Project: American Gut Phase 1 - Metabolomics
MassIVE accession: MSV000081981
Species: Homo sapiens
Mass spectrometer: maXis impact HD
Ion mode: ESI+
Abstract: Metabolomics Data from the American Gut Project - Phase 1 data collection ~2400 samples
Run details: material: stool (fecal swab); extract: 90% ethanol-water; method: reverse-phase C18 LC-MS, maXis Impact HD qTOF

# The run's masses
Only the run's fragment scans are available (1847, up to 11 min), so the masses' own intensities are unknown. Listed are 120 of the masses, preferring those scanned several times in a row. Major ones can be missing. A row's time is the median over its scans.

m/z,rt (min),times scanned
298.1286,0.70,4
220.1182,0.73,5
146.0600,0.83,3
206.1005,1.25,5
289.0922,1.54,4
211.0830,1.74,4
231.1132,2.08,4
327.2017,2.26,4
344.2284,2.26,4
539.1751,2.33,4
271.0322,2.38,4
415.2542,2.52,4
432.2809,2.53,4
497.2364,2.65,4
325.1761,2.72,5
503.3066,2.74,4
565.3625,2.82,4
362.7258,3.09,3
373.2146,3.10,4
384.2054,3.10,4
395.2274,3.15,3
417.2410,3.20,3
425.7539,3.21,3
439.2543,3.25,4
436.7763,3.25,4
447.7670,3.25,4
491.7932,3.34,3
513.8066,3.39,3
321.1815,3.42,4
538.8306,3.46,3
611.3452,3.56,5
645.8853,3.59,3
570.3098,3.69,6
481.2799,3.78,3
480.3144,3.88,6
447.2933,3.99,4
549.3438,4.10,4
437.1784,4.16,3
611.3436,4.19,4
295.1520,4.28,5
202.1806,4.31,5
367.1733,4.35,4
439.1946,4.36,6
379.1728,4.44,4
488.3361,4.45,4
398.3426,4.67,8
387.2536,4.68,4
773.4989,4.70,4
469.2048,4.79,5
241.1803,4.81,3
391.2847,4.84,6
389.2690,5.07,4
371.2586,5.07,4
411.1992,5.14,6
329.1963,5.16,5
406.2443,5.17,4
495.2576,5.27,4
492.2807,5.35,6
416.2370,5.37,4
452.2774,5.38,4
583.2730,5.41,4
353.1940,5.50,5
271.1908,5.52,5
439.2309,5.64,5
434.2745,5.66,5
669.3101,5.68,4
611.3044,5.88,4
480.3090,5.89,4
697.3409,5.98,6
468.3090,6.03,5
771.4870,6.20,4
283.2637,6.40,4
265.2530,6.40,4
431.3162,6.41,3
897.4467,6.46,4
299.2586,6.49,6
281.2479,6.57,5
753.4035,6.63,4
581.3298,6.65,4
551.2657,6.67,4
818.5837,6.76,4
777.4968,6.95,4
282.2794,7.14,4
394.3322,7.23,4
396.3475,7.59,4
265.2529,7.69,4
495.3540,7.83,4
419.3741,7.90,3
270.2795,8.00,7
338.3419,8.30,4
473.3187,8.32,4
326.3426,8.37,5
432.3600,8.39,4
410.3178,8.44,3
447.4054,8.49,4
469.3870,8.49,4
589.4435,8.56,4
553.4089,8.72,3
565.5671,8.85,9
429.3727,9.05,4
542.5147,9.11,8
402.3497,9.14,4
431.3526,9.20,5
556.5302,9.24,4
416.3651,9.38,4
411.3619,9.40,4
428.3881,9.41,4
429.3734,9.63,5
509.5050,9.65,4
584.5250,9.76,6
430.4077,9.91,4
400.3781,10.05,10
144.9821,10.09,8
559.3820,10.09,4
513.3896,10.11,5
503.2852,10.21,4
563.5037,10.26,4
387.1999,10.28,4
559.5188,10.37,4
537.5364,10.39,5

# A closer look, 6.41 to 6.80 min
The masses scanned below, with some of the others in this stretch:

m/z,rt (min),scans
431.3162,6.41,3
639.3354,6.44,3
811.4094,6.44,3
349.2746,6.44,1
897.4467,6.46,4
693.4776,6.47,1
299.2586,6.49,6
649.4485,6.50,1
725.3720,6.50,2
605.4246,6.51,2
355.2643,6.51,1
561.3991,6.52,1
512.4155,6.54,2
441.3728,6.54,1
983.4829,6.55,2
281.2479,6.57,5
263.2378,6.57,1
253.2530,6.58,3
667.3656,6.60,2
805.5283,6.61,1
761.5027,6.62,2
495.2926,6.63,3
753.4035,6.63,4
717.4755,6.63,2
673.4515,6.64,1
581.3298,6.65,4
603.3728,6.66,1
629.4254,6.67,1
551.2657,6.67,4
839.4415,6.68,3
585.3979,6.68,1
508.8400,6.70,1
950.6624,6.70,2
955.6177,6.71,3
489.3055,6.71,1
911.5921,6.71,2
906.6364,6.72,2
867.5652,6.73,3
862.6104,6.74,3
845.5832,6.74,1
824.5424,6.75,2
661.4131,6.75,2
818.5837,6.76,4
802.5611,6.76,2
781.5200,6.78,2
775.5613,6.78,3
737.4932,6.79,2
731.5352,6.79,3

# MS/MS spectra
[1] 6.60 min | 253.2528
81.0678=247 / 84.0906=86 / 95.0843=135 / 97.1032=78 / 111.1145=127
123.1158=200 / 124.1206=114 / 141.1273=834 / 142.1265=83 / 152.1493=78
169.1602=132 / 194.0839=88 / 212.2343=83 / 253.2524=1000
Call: Composition C17H33O+; not identified further. This scan alone may not settle the call.

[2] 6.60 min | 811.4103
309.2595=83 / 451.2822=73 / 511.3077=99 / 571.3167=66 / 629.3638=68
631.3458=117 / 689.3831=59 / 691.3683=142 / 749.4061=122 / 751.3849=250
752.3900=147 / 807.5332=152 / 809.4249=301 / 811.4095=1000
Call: Best ion formula, uncertain: C39H64NaO16+. This scan alone may not settle the call.

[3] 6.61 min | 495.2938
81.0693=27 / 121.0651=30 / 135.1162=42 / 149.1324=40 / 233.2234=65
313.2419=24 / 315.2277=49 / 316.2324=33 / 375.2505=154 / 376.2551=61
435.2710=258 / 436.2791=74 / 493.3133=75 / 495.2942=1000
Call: Best ion formula, uncertain: C25H44NaO8+.
Annotated peaks:
- m/z 81.0693 C6H9+
- m/z 121.0651 C8H9O+
- m/z 135.1162 C10H15+
- m/z 149.1324 C11H17+
- m/z 375.2505 C21H36NaO4+
- m/z 435.2710 C23H40NaO6+
- m/z 495.2942 precursor

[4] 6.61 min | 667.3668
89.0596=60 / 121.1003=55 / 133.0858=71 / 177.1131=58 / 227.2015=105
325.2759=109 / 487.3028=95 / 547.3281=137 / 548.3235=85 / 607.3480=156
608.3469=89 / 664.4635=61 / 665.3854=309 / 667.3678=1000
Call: Neutral losses: C6H12O6 to 487.3028. Low-mass fragments fit 133.0858 C6H13O3+, 89.0596 C4H9O2+. Possible markers: 133.0858 (polyethylene glycol unit), 89.0596 (polyethylene glycol unit).

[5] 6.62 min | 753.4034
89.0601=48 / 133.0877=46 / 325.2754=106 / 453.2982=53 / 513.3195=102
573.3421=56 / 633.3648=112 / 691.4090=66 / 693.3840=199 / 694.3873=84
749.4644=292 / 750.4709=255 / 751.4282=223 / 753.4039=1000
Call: Neutral losses: C2H4O2 to 693.3840. Low-mass fragments fit 89.0601 C4H9O2+. Possible markers: 89.0601 (polyethylene glycol unit).

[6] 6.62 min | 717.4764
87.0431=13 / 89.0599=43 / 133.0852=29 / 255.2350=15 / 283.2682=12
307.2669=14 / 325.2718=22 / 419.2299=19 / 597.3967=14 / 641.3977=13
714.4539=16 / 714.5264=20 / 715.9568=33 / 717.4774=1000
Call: Best ion formula, uncertain: C38H69O12+. This scan alone may not settle the call.

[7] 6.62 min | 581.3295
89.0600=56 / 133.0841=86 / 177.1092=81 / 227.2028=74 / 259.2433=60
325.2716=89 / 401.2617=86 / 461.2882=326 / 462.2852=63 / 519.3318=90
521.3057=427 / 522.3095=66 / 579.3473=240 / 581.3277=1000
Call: Best ion formula, uncertain: C29H50NaO10+. This scan alone may not settle the call.

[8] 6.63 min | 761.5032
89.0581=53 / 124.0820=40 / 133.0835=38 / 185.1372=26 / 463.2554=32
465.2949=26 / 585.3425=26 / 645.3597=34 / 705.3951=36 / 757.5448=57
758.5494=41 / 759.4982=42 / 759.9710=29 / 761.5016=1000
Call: Best ion formula, uncertain: C40H73O13+. This scan alone may not settle the call.

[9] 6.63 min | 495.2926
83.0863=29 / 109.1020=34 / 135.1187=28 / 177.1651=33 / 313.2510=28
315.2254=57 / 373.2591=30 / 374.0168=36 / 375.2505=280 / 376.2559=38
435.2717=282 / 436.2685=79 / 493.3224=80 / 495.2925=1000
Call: Best ion formula, uncertain: C25H44NaO8+.
Annotated peaks:
- m/z 83.0863 C6H11+
- m/z 109.1020 C8H13+
- m/z 313.2510 C20H34NaO+
- m/z 373.2591 C20H37O6+
- m/z 375.2505 C21H36NaO4+
- m/z 435.2717 C23H40NaO6+
- m/z 495.2925 precursor

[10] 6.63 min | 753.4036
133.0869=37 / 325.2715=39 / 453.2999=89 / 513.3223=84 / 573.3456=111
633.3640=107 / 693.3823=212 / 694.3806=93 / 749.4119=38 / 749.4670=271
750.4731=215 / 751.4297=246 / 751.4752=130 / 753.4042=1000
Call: Neutral losses: C2H4O2 to 693.3823.

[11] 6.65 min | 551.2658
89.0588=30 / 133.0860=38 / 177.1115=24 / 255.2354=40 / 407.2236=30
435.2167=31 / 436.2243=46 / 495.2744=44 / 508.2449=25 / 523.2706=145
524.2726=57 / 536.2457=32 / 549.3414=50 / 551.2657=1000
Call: Neutral losses: CO to 523.2706. Low-mass fragments fit 133.0860 C6H13O3+. Possible markers: 133.0860 (polyethylene glycol unit).

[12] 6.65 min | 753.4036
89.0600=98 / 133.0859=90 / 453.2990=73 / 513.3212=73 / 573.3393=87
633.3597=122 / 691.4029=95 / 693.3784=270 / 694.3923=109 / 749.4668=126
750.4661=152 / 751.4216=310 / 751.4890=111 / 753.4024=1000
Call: Neutral losses: C6H12O6 to 573.3393. Low-mass fragments fit 133.0859 C6H13O3+, 89.0600 C4H9O2+. Possible markers: 133.0859 (polyethylene glycol unit), 89.0600 (polyethylene glycol unit).

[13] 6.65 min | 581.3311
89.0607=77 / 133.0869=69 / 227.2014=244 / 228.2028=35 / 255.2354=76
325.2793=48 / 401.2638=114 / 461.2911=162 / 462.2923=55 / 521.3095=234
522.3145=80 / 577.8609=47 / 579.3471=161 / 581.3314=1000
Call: Best ion formula, uncertain: C29H50NaO10+. This scan alone may not settle the call.
Annotated peaks:
- m/z 89.0607 C4H9O2+
- m/z 133.0869 C6H13O3+
- m/z 227.2014 C14H27O2+
- m/z 461.2911 C27H41O6+
- m/z 521.3095 C27H46NaO8+
- m/z 581.3314 precursor

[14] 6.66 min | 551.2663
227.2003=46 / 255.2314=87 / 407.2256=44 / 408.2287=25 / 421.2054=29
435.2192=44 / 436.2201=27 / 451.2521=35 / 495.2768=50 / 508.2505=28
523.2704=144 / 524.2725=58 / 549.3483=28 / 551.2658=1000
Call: Neutral losses: CO to 523.2704.

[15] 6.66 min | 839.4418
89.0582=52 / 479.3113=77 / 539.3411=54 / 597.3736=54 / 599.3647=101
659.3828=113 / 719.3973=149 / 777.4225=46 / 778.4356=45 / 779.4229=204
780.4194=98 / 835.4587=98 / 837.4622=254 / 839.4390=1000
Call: Best ion formula, uncertain: C41H68NaO16+. This scan alone may not settle the call.

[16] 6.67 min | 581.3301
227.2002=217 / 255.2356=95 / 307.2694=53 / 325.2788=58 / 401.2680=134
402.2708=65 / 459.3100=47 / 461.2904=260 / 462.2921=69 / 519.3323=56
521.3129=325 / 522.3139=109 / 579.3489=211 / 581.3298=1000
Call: Best ion formula, uncertain: C31H49O10+. This scan alone may not settle the call.
Annotated peaks:
- m/z 227.2002 C14H27O2+
- m/z 401.2680 C25H37O4+
- m/z 459.3100 C28H43O5+
- m/z 461.2904 C27H41O6+
- m/z 519.3323 C30H47O7+
- m/z 521.3129 C29H45O8+
- m/z 581.3298 precursor

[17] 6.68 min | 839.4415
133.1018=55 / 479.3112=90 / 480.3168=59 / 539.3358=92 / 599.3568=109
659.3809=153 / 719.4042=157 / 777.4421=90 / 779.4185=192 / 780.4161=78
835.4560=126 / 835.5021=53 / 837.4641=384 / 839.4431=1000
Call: Best ion formula, uncertain: C41H68NaO16+. This scan alone may not settle the call.

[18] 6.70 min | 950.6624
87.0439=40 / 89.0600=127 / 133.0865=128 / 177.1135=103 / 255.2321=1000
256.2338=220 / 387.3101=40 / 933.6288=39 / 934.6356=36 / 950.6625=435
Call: [M+NH4]+ of C46H92O18; probably CCCCCCCCCCCCCC(=O)OCCOCCOCCOCCOCCOCCOCCOCCOCCOCCOCCOCCOCCOCCOCCOCCO or a near isomer.
Annotated peaks:
- m/z 89.0600 C4H9O2+
- m/z 133.0865 C6H13O3+
- m/z 255.2321 C16H31O2+
- m/z 387.3101 C22H43O5+
- m/z 950.6625 precursor

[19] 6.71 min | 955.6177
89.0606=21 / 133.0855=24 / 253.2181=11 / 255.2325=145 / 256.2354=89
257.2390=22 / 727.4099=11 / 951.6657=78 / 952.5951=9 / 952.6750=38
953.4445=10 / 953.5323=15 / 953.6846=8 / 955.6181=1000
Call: Comes out with scan 18, and the two masses fit one molecule, C46H92O18, as [M+NH4]+ there and [M+Na]+ here. The ion is then C46H92NaO18+.

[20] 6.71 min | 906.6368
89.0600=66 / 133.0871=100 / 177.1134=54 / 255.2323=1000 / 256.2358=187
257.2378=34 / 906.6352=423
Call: [M+NH4]+ of C44H88O17; probably CCCCCCCCCCCCCC(=O)OCCOCCOCCOCCOCCOCCOCCOCCOCCOCCOCCOCCOCCOCCOCCO or a near isomer. Likely class: Fatty Acyls.
Annotated peaks:
- m/z 89.0600 C4H9O2+
- m/z 255.2323 C16H31O2+
- m/z 906.6352 precursor

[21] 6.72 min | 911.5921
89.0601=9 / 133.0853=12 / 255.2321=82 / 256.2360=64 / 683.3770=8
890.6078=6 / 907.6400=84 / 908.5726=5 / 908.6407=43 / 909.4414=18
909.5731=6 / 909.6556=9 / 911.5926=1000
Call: Comes out with scan 20, and the two masses fit one molecule, C44H88O17, as [M+NH4]+ there and [M+Na]+ here. The ion is then C44H88NaO17+.

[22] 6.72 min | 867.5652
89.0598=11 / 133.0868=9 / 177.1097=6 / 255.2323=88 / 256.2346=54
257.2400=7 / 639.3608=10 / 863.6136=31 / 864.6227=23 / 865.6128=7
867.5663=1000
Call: Best ion formula, uncertain: C42H84NaO16+. This ion alone may not settle the call.

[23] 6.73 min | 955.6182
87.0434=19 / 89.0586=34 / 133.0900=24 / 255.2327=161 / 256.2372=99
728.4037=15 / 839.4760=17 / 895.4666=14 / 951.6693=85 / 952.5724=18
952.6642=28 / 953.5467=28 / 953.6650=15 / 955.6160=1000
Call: Elutes with scan 18, and the two masses fit one molecule, C46H92O18, as [M+NH4]+ there and [M+Na]+ here. That would make the ion C46H92NaO18+.

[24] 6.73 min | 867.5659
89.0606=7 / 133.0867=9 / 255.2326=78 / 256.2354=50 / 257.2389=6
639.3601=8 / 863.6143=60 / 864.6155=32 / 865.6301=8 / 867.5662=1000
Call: Best ion formula, uncertain: C42H84NaO16+. This ion alone may not settle the call.

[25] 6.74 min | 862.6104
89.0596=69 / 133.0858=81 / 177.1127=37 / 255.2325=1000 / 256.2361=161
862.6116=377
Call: [M+NH4]+ of C42H84O16; probably CCCCCCCCCCCCCC(=O)OCCOCCOCCOCCOCCOCCOCCOCCOCCOCCOCCOCCOCCOCCO or a near isomer. Likely class: Fatty Acyls.
Annotated peaks:
- m/z 89.0596 C4H9O2+
- m/z 133.0858 C6H13O3+
- m/z 255.2325 C16H31O2+
- m/z 862.6116 precursor

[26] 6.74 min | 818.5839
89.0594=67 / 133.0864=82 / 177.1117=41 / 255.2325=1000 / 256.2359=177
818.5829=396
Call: [M+NH4]+ of C40H80O15; probably CCCCCCCCCCCCCC(=O)OCCOCCOCCOCCOCCOCCOCCOCCOCCOCCOCCOCCOCCO or a near isomer. Likely class: Fatty Acyls.
Annotated peaks:
- m/z 89.0594 C4H9O2+
- m/z 133.0864 C6H13O3+
- m/z 177.1117 C8H17O4+
- m/z 255.2325 C16H31O2+
- m/z 818.5829 precursor

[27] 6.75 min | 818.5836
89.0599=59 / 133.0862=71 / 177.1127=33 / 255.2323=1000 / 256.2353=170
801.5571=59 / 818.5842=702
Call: [M+NH4]+ of C40H80O15; probably CCCCCCCCCCCCCC(=O)OCCOCCOCCOCCOCCOCCOCCOCCOCCOCCOCCOCCOCCO or a near isomer.
Annotated peaks:
- m/z 89.0599 C4H9O2+
- m/z 133.0862 C6H13O3+
- m/z 255.2323 C16H31O2+
- m/z 801.5571 C40H81O15+
- m/z 818.5842 precursor

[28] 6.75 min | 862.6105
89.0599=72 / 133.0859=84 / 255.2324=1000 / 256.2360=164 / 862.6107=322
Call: [M+NH4]+ of C42H84O16; probably CCCCCCCCCCCCCC(=O)OCCOCCOCCOCCOCCOCCOCCOCCOCCOCCOCCOCCOCCOCCO or a near isomer.
Annotated peaks:
- m/z 89.0599 C4H9O2+
- m/z 133.0859 C6H13O3+
- m/z 255.2324 C16H31O2+
- m/z 862.6107 precursor

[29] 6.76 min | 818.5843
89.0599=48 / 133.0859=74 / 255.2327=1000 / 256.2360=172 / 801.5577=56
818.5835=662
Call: [M+NH4]+ of C40H80O15; probably CCCCCCCCCCCCCC(=O)OCCOCCOCCOCCOCCOCCOCCOCCOCCOCCOCCOCCOCCO or a near isomer. Likely class: Fatty Acyls.
Annotated peaks:
- m/z 89.0599 C4H9O2+
- m/z 133.0859 C6H13O3+
- m/z 255.2327 C16H31O2+
- m/z 801.5577 C40H81O15+
- m/z 818.5835 precursor

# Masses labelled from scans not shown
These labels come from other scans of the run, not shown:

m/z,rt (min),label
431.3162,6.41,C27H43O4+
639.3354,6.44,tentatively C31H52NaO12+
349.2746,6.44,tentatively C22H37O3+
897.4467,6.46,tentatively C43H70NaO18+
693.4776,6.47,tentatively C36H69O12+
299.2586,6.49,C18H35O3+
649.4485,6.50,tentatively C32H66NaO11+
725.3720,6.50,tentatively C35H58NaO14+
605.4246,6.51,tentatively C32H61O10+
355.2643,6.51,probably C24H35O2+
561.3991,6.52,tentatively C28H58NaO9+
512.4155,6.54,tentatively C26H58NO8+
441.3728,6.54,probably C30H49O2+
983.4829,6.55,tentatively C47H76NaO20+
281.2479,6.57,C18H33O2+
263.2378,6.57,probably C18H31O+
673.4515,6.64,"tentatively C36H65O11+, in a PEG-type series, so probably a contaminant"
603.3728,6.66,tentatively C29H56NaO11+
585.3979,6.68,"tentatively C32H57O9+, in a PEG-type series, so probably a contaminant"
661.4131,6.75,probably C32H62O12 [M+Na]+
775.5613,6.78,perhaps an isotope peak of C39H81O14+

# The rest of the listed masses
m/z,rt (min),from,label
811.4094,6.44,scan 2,tentatively C39H64NaO16+
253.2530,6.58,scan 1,probably C17H33O+
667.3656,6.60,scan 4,unlabelled
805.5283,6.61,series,"probably an ethoxylated polymer, in a series 44.026 Da apart in neutral mass"
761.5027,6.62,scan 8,"tentatively C40H73O13+, in a PEG-type series, so probably a contaminant"
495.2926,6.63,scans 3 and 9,tentatively C25H44NaO8+
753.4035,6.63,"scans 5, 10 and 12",unlabelled
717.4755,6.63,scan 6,"tentatively C38H69O12+, in a PEG-type series, so probably a contaminant"
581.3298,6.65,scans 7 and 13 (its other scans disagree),tentatively C29H50NaO10+
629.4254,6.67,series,"probably an ethoxylated polymer, in a series 44.026 Da apart in neutral mass"
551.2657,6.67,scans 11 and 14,unlabelled
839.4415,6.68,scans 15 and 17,tentatively C41H68NaO16+
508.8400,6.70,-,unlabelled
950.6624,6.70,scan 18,"likely CCCCCCCCCCCCCC(=O)OCCOCCOCCOCCOCCOCCOCCOCCOCCOCCOCCOCCOCCOCCOCCOCCO or an isomer, C46H92O18 [M+NH4]+, usually a lab contaminant"
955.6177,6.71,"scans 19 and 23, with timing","probably [M+Na]+ of the molecule that gives 950.6624 (C46H92O18), usually a lab contaminant"
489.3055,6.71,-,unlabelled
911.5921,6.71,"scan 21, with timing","probably [M+Na]+ of the molecule that gives 906.6364 (C44H88O17), usually a lab contaminant"
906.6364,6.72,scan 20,"likely CCCCCCCCCCCCCC(=O)OCCOCCOCCOCCOCCOCCOCCOCCOCCOCCOCCOCCOCCOCCOCCO or an isomer, C44H88O17 [M+NH4]+, usually a lab contaminant"
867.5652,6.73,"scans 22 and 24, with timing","probably [M+Na]+ of the molecule that gives 862.6104 (C42H84O16), usually a lab contaminant"
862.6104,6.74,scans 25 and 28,"likely CCCCCCCCCCCCCC(=O)OCCOCCOCCOCCOCCOCCOCCOCCOCCOCCOCCOCCOCCOCCO or an isomer, C42H84O16 [M+NH4]+, usually a lab contaminant"
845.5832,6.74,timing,"probably [M+H]+ of the molecule that gives 862.6104 (C42H84O16), usually a lab contaminant"
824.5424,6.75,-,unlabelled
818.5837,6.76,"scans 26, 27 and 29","likely CCCCCCCCCCCCCC(=O)OCCOCCOCCOCCOCCOCCOCCOCCOCCOCCOCCOCCOCCO or an isomer, C40H80O15 [M+NH4]+, usually a lab contaminant"
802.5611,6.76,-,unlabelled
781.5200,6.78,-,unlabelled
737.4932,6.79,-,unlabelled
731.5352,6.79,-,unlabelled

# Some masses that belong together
- At 6.70 min, 2 masses probably come from one molecule, likely CCCCCCCCCCCCCC(=O)OCCOCCOCCOCCOCCOCCOCCOCCOCCOCCOCCOCCOCCOCCOCCOCCO or an isomer (C46H92O18), usually a lab contaminant: 950.6624 [M+NH4]+ and 955.6177 [M+Na]+.
- At 6.72 min, 2 masses probably come from one molecule, likely CCCCCCCCCCCCCC(=O)OCCOCCOCCOCCOCCOCCOCCOCCOCCOCCOCCOCCOCCOCCOCCO or an isomer (C44H88O17), usually a lab contaminant: 906.6364 [M+NH4]+ and 911.5921 [M+Na]+.
- At 6.74 min, 3 masses probably come from one molecule, likely CCCCCCCCCCCCCC(=O)OCCOCCOCCOCCOCCOCCOCCOCCOCCOCCOCCOCCOCCOCCO or an isomer (C42H84O16), usually a lab contaminant: 862.6104 [M+NH4]+, 845.5832 [M+H]+ and 867.5652 [M+Na]+.